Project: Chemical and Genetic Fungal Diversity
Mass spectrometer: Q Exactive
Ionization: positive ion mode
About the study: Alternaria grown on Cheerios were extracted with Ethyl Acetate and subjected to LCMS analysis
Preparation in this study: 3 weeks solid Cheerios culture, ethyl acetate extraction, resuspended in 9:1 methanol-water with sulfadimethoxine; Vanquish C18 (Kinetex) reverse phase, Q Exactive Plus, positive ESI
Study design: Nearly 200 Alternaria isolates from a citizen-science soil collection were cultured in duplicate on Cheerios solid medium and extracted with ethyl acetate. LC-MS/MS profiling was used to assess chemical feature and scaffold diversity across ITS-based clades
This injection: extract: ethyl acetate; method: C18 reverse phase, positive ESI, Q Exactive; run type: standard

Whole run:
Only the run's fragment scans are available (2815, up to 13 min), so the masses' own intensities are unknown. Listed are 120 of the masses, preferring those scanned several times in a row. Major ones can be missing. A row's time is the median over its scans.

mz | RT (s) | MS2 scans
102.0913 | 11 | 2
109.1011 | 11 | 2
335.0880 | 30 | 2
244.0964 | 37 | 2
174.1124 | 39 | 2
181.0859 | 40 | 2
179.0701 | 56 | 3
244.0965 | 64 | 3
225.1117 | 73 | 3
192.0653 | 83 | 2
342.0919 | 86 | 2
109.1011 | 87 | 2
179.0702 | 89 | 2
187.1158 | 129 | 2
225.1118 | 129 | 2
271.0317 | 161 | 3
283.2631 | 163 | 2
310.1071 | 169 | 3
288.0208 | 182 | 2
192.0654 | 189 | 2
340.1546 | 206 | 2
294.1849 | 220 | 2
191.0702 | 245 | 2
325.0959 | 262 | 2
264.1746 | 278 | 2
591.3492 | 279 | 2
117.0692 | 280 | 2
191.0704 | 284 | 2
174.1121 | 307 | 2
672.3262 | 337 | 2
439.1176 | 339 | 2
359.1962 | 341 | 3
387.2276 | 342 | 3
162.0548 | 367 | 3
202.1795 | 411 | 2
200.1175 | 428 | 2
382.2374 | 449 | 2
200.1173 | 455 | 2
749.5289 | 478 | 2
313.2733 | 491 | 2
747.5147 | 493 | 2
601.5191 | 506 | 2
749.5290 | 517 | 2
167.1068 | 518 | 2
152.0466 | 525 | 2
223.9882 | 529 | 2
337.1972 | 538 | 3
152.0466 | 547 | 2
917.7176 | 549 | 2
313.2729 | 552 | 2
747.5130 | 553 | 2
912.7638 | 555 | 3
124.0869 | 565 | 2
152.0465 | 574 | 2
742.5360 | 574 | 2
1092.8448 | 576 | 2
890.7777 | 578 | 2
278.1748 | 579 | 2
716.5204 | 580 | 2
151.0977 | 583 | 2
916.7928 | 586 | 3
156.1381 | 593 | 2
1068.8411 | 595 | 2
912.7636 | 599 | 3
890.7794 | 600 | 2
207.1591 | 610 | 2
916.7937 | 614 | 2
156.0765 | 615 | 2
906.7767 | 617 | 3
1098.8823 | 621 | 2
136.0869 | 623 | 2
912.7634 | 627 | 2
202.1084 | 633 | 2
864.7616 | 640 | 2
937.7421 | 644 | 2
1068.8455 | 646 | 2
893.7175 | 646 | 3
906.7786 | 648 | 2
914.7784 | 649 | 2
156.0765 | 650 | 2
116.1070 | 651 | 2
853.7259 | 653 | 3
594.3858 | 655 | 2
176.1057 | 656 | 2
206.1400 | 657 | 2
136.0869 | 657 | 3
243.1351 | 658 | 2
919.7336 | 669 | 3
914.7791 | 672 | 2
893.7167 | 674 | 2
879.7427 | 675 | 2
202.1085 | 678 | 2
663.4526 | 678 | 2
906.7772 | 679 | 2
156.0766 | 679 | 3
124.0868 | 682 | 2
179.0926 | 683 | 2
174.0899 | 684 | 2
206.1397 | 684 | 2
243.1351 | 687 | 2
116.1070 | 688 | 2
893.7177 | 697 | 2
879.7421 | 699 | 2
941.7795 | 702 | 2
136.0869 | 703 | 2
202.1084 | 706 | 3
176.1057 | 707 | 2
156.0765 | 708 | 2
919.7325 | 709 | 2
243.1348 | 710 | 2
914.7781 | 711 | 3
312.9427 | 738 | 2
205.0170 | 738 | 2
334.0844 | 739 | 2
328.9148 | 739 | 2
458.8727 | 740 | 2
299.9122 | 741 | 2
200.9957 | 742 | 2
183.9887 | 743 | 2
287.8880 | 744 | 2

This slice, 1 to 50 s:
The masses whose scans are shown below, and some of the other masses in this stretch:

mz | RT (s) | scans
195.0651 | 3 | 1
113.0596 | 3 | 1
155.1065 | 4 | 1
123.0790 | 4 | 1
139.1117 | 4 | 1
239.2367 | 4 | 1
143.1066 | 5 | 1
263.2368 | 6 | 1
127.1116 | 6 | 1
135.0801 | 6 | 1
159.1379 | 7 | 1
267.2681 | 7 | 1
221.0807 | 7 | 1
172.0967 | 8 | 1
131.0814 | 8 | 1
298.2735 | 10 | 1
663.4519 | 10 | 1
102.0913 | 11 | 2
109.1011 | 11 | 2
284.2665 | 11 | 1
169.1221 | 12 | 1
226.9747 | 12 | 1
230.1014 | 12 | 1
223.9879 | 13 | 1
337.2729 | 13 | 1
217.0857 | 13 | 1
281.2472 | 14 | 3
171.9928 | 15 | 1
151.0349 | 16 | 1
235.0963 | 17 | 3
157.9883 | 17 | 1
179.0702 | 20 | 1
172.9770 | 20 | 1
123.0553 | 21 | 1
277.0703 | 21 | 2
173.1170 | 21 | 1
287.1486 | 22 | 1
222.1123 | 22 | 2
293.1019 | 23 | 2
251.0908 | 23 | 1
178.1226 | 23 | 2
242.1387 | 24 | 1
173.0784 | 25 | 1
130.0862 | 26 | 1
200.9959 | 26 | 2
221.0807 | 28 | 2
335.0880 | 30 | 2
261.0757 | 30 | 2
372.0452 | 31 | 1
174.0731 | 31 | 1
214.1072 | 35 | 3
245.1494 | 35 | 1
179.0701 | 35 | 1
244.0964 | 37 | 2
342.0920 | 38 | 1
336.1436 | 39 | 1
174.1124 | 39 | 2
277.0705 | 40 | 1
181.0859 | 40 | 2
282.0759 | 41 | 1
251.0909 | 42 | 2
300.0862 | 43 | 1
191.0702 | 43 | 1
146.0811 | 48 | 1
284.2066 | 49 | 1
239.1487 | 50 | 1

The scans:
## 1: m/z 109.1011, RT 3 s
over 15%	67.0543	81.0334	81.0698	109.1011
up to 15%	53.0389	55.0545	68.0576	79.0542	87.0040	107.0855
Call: Ion formula C8H13+; adduct and structure open.
Fragment ions: 109.1011 = precursor; 81.0698 = C6H9+ (loss of C2H4); 79.0542 = C6H7+ (loss of C2H6); 67.0543 = C5H7+ (loss of C3H6); 55.0545 = C4H7+ (loss of C4H6); 53.0389 = C4H5+ (loss of C4H8)

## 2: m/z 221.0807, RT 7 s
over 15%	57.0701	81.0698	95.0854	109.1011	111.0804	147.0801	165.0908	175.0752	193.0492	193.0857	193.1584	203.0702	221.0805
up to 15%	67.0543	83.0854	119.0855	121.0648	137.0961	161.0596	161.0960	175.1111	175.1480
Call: Ion formula C12H13O4+; adduct and structure open. May be an in-source fragment.
Fragment ions: 221.0805 = precursor; 203.0702 = C12H11O3+ (loss of H2O); 193.0857 = C11H13O3+ (loss of CO); 193.0492 = C10H9O4+ (loss of C2H4); 175.0752 = C11H11O2+ (loss of CH2O2); 165.0908 = C10H13O2+ (loss of C2O2); 161.0596 = C10H9O2+ (loss of C2H4O2); 147.0801 = C10H11O+ (loss of C2H2O3); 137.0961 = C9H13O+ (loss of C3O3); 121.0648 = C8H9O+; 119.0855 = C9H11+; 81.0698 = C6H9+; 67.0543 = C5H7+; 57.0701 = C4H9+

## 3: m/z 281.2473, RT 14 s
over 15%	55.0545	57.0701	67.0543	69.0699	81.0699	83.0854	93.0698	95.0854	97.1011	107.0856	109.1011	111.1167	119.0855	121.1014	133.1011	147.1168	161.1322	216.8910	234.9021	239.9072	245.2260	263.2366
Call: Ion formula C18H33O2+; adduct and structure open.
Fragment ions: 263.2366 = C18H31O+ (loss of H2O); 245.2260 = C18H29+ (loss of 2 H2O); 147.1168 = C11H15+; 133.1011 = C10H13+; 121.1014 = C9H13+; 119.0855 = C9H11+; 111.1167 = C8H15+; 109.1011 = C8H13+; 107.0856 = C8H11+; 97.1011 = C7H13+; 95.0854 = C7H11+; 93.0698 = C7H9+; 83.0854 = C6H11+; 81.0699 = C6H9+; 69.0699 = C5H9+; 67.0543 = C5H7+; 57.0701 = C4H9+; 55.0545 = C4H7+

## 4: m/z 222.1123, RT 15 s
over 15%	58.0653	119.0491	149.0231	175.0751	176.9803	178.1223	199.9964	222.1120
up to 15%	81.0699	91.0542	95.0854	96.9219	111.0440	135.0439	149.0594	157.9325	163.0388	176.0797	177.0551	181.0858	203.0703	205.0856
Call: Ion formula C12H16NO3+; adduct and structure open.
Fragment ions: 222.1120 = precursor; 205.0856 = C12H13O3+ (loss of NH3); 181.0858 = C10H13O3+ (loss of C2H3N); 178.1223 = C11H16NO+ (loss of CO2); 177.0551 = C10H9O3+ (loss of C2H7N); 175.0751 = C11H11O2+ (loss of CH5NO); 163.0388 = C9H7O3+ (loss of C3H9N); 149.0594 = C9H9O2+ (loss of C3H7NO); 149.0231 = C8H5O3+ (loss of C4H11N); 135.0439 = C8H7O2+ (loss of C4H9NO); 119.0491 = C8H7O+; 111.0440 = C6H7O2+; 95.0854 = C7H11+; 91.0542 = C7H7+; 81.0699 = C6H9+

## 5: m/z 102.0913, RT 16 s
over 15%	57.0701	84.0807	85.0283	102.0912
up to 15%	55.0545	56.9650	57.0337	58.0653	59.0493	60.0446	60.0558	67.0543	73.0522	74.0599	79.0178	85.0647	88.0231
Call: Ion formula C5H12NO+; adduct and structure open.
Fragment ions: 102.0912 = precursor; 85.0647 = C5H9O+ (loss of NH3); 84.0807 = C5H10N+ (loss of H2O); 67.0543 = C5H7+ (loss of H2O + NH3); 60.0446 = C2H6NO+ (loss of C3H6); 58.0653 = C3H8N+ (loss of C2H4O); 57.0701 = C4H9+ (loss of CH3NO); 57.0337 = C3H5O+ (loss of C2H7N); 55.0545 = C4H7+ (loss of CH5NO)

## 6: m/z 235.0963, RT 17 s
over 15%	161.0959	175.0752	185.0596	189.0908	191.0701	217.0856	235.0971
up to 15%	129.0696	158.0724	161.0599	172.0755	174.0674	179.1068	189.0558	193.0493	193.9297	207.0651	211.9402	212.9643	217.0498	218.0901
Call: Likely formula C13H14O4 ([M+H]+, ion C13H15O4+).
Fragment ions: 235.0971 = precursor; 217.0856 = C13H13O3+ (loss of H2O); 207.0651 = C11H11O4+ (loss of C2H4); 193.0493 = C10H9O4+ (loss of C3H6); 191.0701 = C11H11O3+ (loss of C2H4O); 189.0908 = C12H13O2+ (loss of CH2O2); 185.0596 = C12H9O2+; 175.0752 = C11H11O2+ (loss of C2H4O2); 174.0674 = C11H10O2+•; 161.0959 = C11H13O+ (loss of C2H2O3)

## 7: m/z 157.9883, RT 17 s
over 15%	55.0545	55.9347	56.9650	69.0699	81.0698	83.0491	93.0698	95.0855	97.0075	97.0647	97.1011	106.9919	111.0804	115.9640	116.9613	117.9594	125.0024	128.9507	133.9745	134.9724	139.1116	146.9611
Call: No annotation.

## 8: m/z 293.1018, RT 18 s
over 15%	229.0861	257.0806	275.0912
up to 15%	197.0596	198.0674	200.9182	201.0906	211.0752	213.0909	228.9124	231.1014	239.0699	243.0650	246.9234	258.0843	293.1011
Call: [M+H]+ of Altenuene (C15H16O6); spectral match. C12=CC(O)C(O)CC1(C)OC(=O)c1c(O)cc(OC)cc12.
Fragment ions: 293.1011 = precursor; 275.0912 = C15H15O5+ (loss of H2O); 257.0806 = C15H13O4+ (loss of 2 H2O); 239.0699 = C15H11O3+ (loss of 3 H2O); 231.1014 = C14H15O3+ (loss of CH2O3); 229.0861 = C14H13O3+ (loss of CH2O2 + H2O); 213.0909 = C14H13O2+ (loss of CH4O4); 211.0752 = C14H11O2+; 201.0906 = C13H13O2+ (loss of C2H4O4); 197.0596 = C13H9O2+

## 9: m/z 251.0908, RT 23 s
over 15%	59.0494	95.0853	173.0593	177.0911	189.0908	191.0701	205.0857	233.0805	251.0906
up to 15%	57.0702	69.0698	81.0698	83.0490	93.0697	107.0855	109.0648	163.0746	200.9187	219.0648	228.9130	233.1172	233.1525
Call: Ion formula C13H15O5+; adduct and structure open.
Structure candidates for C13H14O5 [M+H]+, most likely first: Citrinin, CC1=C2C(=COC(C)C2C)C(O)=C(C(=O)O)C1=O, p=0.10; not listed, p=0.90
Fragment ions: 251.0906 = precursor; 233.0805 = C13H13O4+ (loss of H2O); 219.0648 = C12H11O4+ (loss of CH4O); 205.0857 = C12H13O3+ (loss of CH2O2); 191.0701 = C11H11O3+ (loss of C2H4O2); 189.0908 = C12H13O2+ (loss of CH2O3); 177.0911 = C11H13O2+ (loss of C2H2O3); 173.0593 = C11H9O2+ (loss of C2H6O3); 163.0746 = C10H11O2+ (loss of C3H4O3); 109.0648 = C7H9O+; 107.0855 = C8H11+; 95.0853 = C7H11+; 93.0697 = C7H9+; 83.0490 = C5H7O+; 81.0698 = C6H9+; 69.0698 = C5H9+; 59.0494 = C3H7O+; 57.0702 = C4H9+

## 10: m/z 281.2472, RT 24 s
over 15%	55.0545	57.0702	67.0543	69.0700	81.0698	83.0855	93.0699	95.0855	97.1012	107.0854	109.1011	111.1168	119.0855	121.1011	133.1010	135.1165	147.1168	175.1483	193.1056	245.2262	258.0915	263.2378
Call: Ion formula C18H33O2+; adduct and structure open.
Fragment ions: 245.2262 = C18H29+ (loss of 2 H2O); 147.1168 = C11H15+; 135.1165 = C10H15+; 133.1010 = C10H13+; 121.1011 = C9H13+; 119.0855 = C9H11+; 111.1168 = C8H15+; 109.1011 = C8H13+; 107.0854 = C8H11+; 97.1012 = C7H13+; 95.0855 = C7H11+; 93.0699 = C7H9+; 83.0855 = C6H11+; 81.0698 = C6H9+; 69.0700 = C5H9+; 67.0543 = C5H7+; 57.0702 = C4H9+; 55.0545 = C4H7+

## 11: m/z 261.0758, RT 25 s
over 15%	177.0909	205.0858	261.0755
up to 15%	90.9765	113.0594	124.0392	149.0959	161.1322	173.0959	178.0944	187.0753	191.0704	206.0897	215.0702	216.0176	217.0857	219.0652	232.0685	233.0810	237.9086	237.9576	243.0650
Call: Ion formula C14H13O5+; adduct and structure open.
Fragment ions: 261.0755 = precursor; 243.0650 = C14H11O4+ (loss of H2O); 233.0810 = C13H13O4+ (loss of CO); 219.0652 = C12H11O4+ (loss of C2H2O); 217.0857 = C13H13O3+ (loss of CO2); 215.0702 = C13H11O3+ (loss of CH2O2); 205.0858 = C12H13O3+ (loss of C2O2); 191.0704 = C11H11O3+ (loss of C3H2O2); 187.0753 = C12H11O2+ (loss of C2H2O3); 177.0909 = C11H13O2+ (loss of C3O3)

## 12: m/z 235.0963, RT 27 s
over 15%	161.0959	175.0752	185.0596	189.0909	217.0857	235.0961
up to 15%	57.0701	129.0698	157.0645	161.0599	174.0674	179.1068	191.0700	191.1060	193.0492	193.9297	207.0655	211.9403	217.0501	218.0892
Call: Likely formula C13H14O4 ([M+H]+, ion C13H15O4+).
Fragment ions: 235.0961 = precursor; 217.0857 = C13H13O3+ (loss of H2O); 207.0655 = C11H11O4+ (loss of C2H4); 193.0492 = C10H9O4+ (loss of C3H6); 191.0700 = C11H11O3+ (loss of C2H4O); 189.0909 = C12H13O2+ (loss of CH2O2); 185.0596 = C12H9O2+; 179.1068 = C11H15O2+ (loss of C2O2); 175.0752 = C11H11O2+ (loss of C2H4O2); 174.0674 = C11H10O2+•; 161.0959 = C11H13O+ (loss of C2H2O3); 129.0698 = C10H9+

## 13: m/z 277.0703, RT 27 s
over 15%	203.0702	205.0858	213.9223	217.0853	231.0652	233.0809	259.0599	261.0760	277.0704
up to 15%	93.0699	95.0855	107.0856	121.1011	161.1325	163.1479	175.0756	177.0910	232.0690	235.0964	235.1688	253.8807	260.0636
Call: Likely formula C14H12O6 ([M+H]+, ion C14H13O6+).
Fragment ions: 277.0704 = precursor; 259.0599 = C14H11O5+ (loss of H2O); 233.0809 = C13H13O4+ (loss of CO2); 231.0652 = C13H11O4+ (loss of CH2O2); 205.0858 = C12H13O3+ (loss of C2O3); 203.0702 = C12H11O3+ (loss of C2H2O3); 177.0910 = C11H13O2+ (loss of C3O4); 175.0756 = C11H11O2+; 93.0699 = C7H9+

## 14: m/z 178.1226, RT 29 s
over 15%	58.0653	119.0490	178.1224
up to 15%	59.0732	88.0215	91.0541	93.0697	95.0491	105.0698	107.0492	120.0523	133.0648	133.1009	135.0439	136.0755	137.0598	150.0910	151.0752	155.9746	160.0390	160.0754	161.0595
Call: Ion formula C11H16NO+; adduct and structure open.
Structure candidates for C11H16NO [M]+, most likely first: (2-formylphenyl)methyl-trimethylazanium, C[N+](C)(C)Cc1ccccc1C=O, p=0.13; trimethyl(phenacyl)azanium, C[N+](C)(C)CC(=O)c1ccccc1, p=0.04; (3-formylphenyl)methyl-trimethylazanium, C[N+](C)(C)Cc1cccc(C=O)c1, p=0.03; not listed, p=0.80
Fragment ions: 178.1224 = precursor; 150.0910 = C9H12NO+ (loss of C2H4); 136.0755 = C8H10NO+ (loss of C3H6); 133.1009 = C10H13+ (loss of CH3NO); 133.0648 = C9H9O+ (loss of C2H7N); 119.0490 = C8H7O+ (loss of C3H9N); 107.0492 = C7H7O+ (loss of C4H9N); 105.0698 = C8H9+ (loss of C3H7NO); 95.0491 = C6H7O+ (loss of C5H9N); 93.0697 = C7H9+ (loss of C4H7NO); 91.0541 = C7H7+ (loss of C4H9NO); 58.0653 = C3H8N+

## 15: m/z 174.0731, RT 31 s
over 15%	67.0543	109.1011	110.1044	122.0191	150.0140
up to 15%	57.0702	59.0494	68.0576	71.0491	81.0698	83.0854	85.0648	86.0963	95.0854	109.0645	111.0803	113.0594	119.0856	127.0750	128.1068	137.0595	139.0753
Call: Small ions: 59.0494 C3H7O+.

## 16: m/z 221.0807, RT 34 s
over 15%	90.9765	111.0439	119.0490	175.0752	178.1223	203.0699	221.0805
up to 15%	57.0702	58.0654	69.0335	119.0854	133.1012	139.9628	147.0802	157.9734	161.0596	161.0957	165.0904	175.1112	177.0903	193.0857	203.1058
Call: Ion formula C12H13O4+; adduct and structure open.
Fragment ions: 221.0805 = precursor; 203.0699 = C12H11O3+ (loss of H2O); 193.0857 = C11H13O3+ (loss of CO); 177.0903 = C11H13O2+ (loss of CO2); 175.0752 = C11H11O2+ (loss of CH2O2); 165.0904 = C10H13O2+ (loss of C2O2); 161.0596 = C10H9O2+ (loss of C2H4O2); 147.0802 = C10H11O+ (loss of C2H2O3); 133.1012 = C10H13+ (loss of C2O4); 119.0854 = C9H11+; 119.0490 = C8H7O+; 111.0439 = C6H7O2+; 69.0335 = C4H5O+; 57.0702 = C4H9+

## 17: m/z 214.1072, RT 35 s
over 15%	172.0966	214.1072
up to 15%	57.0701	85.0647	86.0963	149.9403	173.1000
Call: Ion formula C10H16NO4+; adduct and structure open.
Fragment ions: 214.1072 = precursor; 172.0966 = C8H14NO3+ (loss of C2H2O); 86.0963 = C5H12N+; 85.0647 = C5H9O+; 57.0701 = C4H9+

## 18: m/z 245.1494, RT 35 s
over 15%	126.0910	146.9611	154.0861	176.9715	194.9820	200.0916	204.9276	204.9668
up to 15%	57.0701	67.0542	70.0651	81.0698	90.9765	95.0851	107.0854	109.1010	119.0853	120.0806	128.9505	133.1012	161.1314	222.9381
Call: Likely formula C11H20N2O4 ([M+H]+, ion C11H21N2O4+).
Fragment ions: 200.0916 = C9H14NO4+ (loss of C2H7N); 154.0861 = C8H12NO2+ (loss of C3H9NO2); 133.1012 = C10H13+; 126.0910 = C7H12NO+; 120.0806 = C8H10N+; 119.0853 = C9H11+; 109.1010 = C8H13+; 107.0854 = C8H11+; 95.0851 = C7H11+; 81.0698 = C6H9+; 70.0651 = C4H8N+; 67.0542 = C5H7+; 57.0701 = C4H9+

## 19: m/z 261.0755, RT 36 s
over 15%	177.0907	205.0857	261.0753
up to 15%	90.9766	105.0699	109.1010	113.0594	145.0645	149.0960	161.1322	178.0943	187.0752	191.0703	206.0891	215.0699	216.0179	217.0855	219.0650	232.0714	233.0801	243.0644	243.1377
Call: Likely formula C14H12O5 ([M+H]+, ion C14H13O5+).
Structure candidates for C14H12O5 [M+H]+, most likely first: COc1cc(O)c2c(=O)oc3c(c2c1)C(=O)CC3C, p=0.06; 1-deoxyrubralactone, COc1cc(O)c2c(=O)oc3c(c2c1)C(C)CC3=O, p=0.06; 6-hydroxy-2,3,8-trimethyl-4-oxochromene-5,7-dicarbaldehyde, Cc1oc2c(C)c(C=O)c(O)c(C=O)c2c(=O)c1C, p=0.04; not listed, p=0.84
Fragment ions: 261.0753 = precursor; 243.0644 = C14H11O4+ (loss of H2O); 233.0801 = C13H13O4+ (loss of CO); 219.0650 = C12H11O4+ (loss of C2H2O); 217.0855 = C13H13O3+ (loss of CO2); 215.0699 = C13H11O3+ (loss of CH2O2); 205.0857 = C12H13O3+ (loss of C2O2); 191.0703 = C11H11O3+ (loss of C3H2O2); 187.0752 = C12H11O2+ (loss of C2H2O3); 177.0907 = C11H13O2+ (loss of C3O3); 145.0645 = C10H9O+; 113.0594 = C6H9O2+

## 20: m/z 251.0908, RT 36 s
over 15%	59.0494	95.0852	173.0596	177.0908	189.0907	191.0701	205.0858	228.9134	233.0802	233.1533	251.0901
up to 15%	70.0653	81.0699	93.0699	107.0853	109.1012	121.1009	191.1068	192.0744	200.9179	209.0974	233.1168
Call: Formula C13H14O5 ([M+H]+), rings plus double bonds: 7. No structure assigned.
Fragment ions: 251.0901 = precursor; 233.0802 = C13H13O4+ (loss of H2O); 205.0858 = C12H13O3+ (loss of CH2O2); 191.0701 = C11H11O3+ (loss of C2H4O2); 189.0907 = C12H13O2+ (loss of CH2O3); 177.0908 = C11H13O2+ (loss of C2H2O3); 173.0596 = C11H9O2+ (loss of C2H6O3); 121.1009 = C9H13+; 107.0853 = C8H11+; 95.0852 = C7H11+; 93.0699 = C7H9+; 81.0699 = C6H9+; 59.0494 = C3H7O+

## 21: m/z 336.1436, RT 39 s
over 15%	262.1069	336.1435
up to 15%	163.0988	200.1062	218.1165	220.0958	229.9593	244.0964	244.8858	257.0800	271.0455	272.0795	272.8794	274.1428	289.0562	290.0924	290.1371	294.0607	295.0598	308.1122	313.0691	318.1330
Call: Likely formula C17H21NO6 ([M+H]+, ion C17H22NO6+).
Fragment ions: 336.1435 = precursor; 318.1330 = C17H20NO5+ (loss of H2O); 308.1122 = C15H18NO6+ (loss of C2H4); 274.1428 = C16H20NO3+ (loss of CH2O3); 262.1069 = C14H16NO4+ (loss of C3H6O2); 257.0800 = C15H13O4+; 244.0964 = C14H14NO3+ (loss of C3H8O3); 220.0958 = C12H14NO3+; 218.1165 = C13H16NO2+; 200.1062 = C13H14NO+; 163.0988 = C10H13NO+•

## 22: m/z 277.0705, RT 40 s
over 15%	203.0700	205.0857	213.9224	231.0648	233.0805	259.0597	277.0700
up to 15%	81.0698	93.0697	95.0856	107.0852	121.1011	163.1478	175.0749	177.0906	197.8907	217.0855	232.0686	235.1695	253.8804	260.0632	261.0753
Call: Likely formula C14H12O6 ([M+H]+, ion C14H13O6+).
Fragment ions: 277.0700 = precursor; 259.0597 = C14H11O5+ (loss of H2O); 233.0805 = C13H13O4+ (loss of CO2); 231.0648 = C13H11O4+ (loss of CH2O2); 205.0857 = C12H13O3+ (loss of C2O3); 203.0700 = C12H11O3+ (loss of C2H2O3); 177.0906 = C11H13O2+ (loss of C3O4); 175.0749 = C11H11O2+; 93.0697 = C7H9+; 81.0698 = C6H9+

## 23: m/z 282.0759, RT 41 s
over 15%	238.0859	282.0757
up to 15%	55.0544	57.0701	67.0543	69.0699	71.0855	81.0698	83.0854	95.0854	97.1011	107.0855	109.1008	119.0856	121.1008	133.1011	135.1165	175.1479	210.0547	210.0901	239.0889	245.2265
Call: Tentative composition C16H12NO4+.
Fragment ions: 282.0757 = precursor; 238.0859 = C15H12NO2+ (loss of CO2); 210.0547 = C13H8NO2+ (loss of C3H4O2)

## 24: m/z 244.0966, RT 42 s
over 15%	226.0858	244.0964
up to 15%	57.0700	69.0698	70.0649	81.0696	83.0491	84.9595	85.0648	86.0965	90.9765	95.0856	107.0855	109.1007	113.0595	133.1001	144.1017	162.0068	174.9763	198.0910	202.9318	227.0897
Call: Ion formula C14H14NO3+; adduct and structure open.
Fragment ions: 244.0964 = precursor; 226.0858 = C14H12NO2+ (loss of H2O); 198.0910 = C13H12NO+ (loss of CH2O2); 113.0595 = C6H9O2+; 107.0855 = C8H11+; 85.0648 = C5H9O+; 83.0491 = C5H7O+; 81.0696 = C6H9+; 70.0649 = C4H8N+; 69.0698 = C5H9+; 57.0700 = C4H9+

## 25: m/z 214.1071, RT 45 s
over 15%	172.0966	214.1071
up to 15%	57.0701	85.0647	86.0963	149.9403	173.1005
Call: Ion formula C10H16NO4+; adduct and structure open.
Fragment ions: 214.1071 = precursor; 172.0966 = C8H14NO3+ (loss of C2H2O); 86.0963 = C5H12N+; 85.0647 = C5H9O+; 57.0701 = C4H9+

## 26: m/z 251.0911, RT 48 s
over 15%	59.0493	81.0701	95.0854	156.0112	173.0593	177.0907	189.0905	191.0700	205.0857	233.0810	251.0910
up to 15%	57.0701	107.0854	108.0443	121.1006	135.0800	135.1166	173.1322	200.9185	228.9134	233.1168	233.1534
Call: Ion formula C13H15O5+; adduct and structure open.
Structure candidates for C13H14O5 [M+H]+, most likely first: Citrinin, CC1=C2C(=COC(C)C2C)C(O)=C(C(=O)O)C1=O, p=0.10; not listed, p=0.90
Fragment ions: 251.0910 = precursor; 233.0810 = C13H13O4+ (loss of H2O); 205.0857 = C12H13O3+ (loss of CH2O2); 191.0700 = C11H11O3+ (loss of C2H4O2); 189.0905 = C12H13O2+ (loss of CH2O3); 177.0907 = C11H13O2+ (loss of C2H2O3); 173.0593 = C11H9O2+ (loss of C2H6O3); 135.1166 = C10H15+; 135.0800 = C9H11O+; 121.1006 = C9H13+; 107.0854 = C8H11+; 95.0854 = C7H11+; 81.0701 = C6H9+; 59.0493 = C3H7O+; 57.0701 = C4H9+

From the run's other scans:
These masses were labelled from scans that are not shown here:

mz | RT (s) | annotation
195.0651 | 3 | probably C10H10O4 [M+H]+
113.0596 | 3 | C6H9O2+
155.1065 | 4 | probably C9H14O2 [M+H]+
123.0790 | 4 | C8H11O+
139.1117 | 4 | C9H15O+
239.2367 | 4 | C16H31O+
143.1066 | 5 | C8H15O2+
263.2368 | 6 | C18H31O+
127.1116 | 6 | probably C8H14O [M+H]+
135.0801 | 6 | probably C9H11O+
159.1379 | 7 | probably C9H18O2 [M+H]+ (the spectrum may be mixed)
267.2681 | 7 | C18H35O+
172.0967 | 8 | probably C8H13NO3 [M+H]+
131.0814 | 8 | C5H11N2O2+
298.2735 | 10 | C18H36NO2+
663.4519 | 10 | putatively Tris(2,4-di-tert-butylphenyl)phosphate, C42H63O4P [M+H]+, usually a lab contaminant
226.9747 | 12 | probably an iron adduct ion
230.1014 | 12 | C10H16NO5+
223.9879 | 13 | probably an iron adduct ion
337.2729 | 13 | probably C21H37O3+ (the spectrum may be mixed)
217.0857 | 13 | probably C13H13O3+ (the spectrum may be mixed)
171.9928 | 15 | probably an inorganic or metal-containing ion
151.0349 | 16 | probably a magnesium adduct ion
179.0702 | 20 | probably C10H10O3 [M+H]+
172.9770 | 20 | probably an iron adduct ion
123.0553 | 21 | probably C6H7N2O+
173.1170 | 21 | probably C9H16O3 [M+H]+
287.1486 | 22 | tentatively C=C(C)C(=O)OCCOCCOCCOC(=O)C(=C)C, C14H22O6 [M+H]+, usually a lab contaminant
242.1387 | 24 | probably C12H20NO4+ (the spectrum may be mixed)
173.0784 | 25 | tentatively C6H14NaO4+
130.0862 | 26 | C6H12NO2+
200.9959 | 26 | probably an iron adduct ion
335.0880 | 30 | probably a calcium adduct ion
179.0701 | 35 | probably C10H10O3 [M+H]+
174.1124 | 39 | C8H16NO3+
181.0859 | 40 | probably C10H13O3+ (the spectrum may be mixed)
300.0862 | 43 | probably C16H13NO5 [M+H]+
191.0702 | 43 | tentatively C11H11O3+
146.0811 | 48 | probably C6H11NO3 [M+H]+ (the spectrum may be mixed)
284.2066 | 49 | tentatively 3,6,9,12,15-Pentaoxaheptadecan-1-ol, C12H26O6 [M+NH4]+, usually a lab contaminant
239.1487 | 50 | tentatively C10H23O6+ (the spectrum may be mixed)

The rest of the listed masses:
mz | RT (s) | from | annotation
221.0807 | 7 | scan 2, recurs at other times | C12H13O4+ (perhaps background, or a peak's tail)
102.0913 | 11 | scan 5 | C5H12NO+
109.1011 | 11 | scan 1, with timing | probably [M+H-H2O]+ of the molecule that gives 127.1116 (C8H14O)
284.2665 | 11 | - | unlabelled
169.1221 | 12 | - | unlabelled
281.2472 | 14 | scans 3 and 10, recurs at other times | C18H33O2+ (perhaps background, or a peak's tail)
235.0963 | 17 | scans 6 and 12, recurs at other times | probably C13H14O4 [M+H]+ (perhaps background, or a peak's tail)
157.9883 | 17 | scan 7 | unlabelled
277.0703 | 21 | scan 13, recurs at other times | probably C14H12O6 [M+H]+ (perhaps background, or a peak's tail)
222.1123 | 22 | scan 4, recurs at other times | C12H16NO3+ (perhaps background, or a peak's tail)
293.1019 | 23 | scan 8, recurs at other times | putatively Altenuene, C15H16O6 [M+H]+ (perhaps background, or a peak's tail)
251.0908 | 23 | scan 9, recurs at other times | C13H15O5+ (perhaps background, or a peak's tail)
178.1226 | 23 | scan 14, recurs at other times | C11H16NO+ (perhaps background, or a peak's tail)
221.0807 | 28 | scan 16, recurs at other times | C12H13O4+ (perhaps background, or a peak's tail)
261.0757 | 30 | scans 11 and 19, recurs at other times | probably C14H12O5 [M+H]+ (perhaps background, or a peak's tail)
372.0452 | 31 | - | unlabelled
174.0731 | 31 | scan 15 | unlabelled
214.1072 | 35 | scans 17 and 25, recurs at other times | C10H16NO4+ (perhaps background, or a peak's tail)
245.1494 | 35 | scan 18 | probably C11H20N2O4 [M+H]+
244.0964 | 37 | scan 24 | C14H14NO3+
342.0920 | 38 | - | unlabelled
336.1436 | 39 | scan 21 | probably C17H21NO6 [M+H]+
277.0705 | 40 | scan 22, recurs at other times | probably C14H12O6 [M+H]+ (perhaps background, or a peak's tail)
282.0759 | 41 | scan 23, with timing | probably [M+H-H2O]+ of the molecule that gives 300.0862 (C16H13NO5)
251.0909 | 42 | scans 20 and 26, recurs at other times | probably C13H14O5 [M+H]+ (perhaps background, or a peak's tail)

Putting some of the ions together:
- At 6 s, 2 masses probably come from one molecule, C8H14O: 127.1116 [M+H]+ and 109.1011 [M+H-H2O]+.
- At 43 s, 2 masses probably come from one molecule, C16H13NO5: 300.0862 [M+H]+ and 282.0759 [M+H-H2O]+.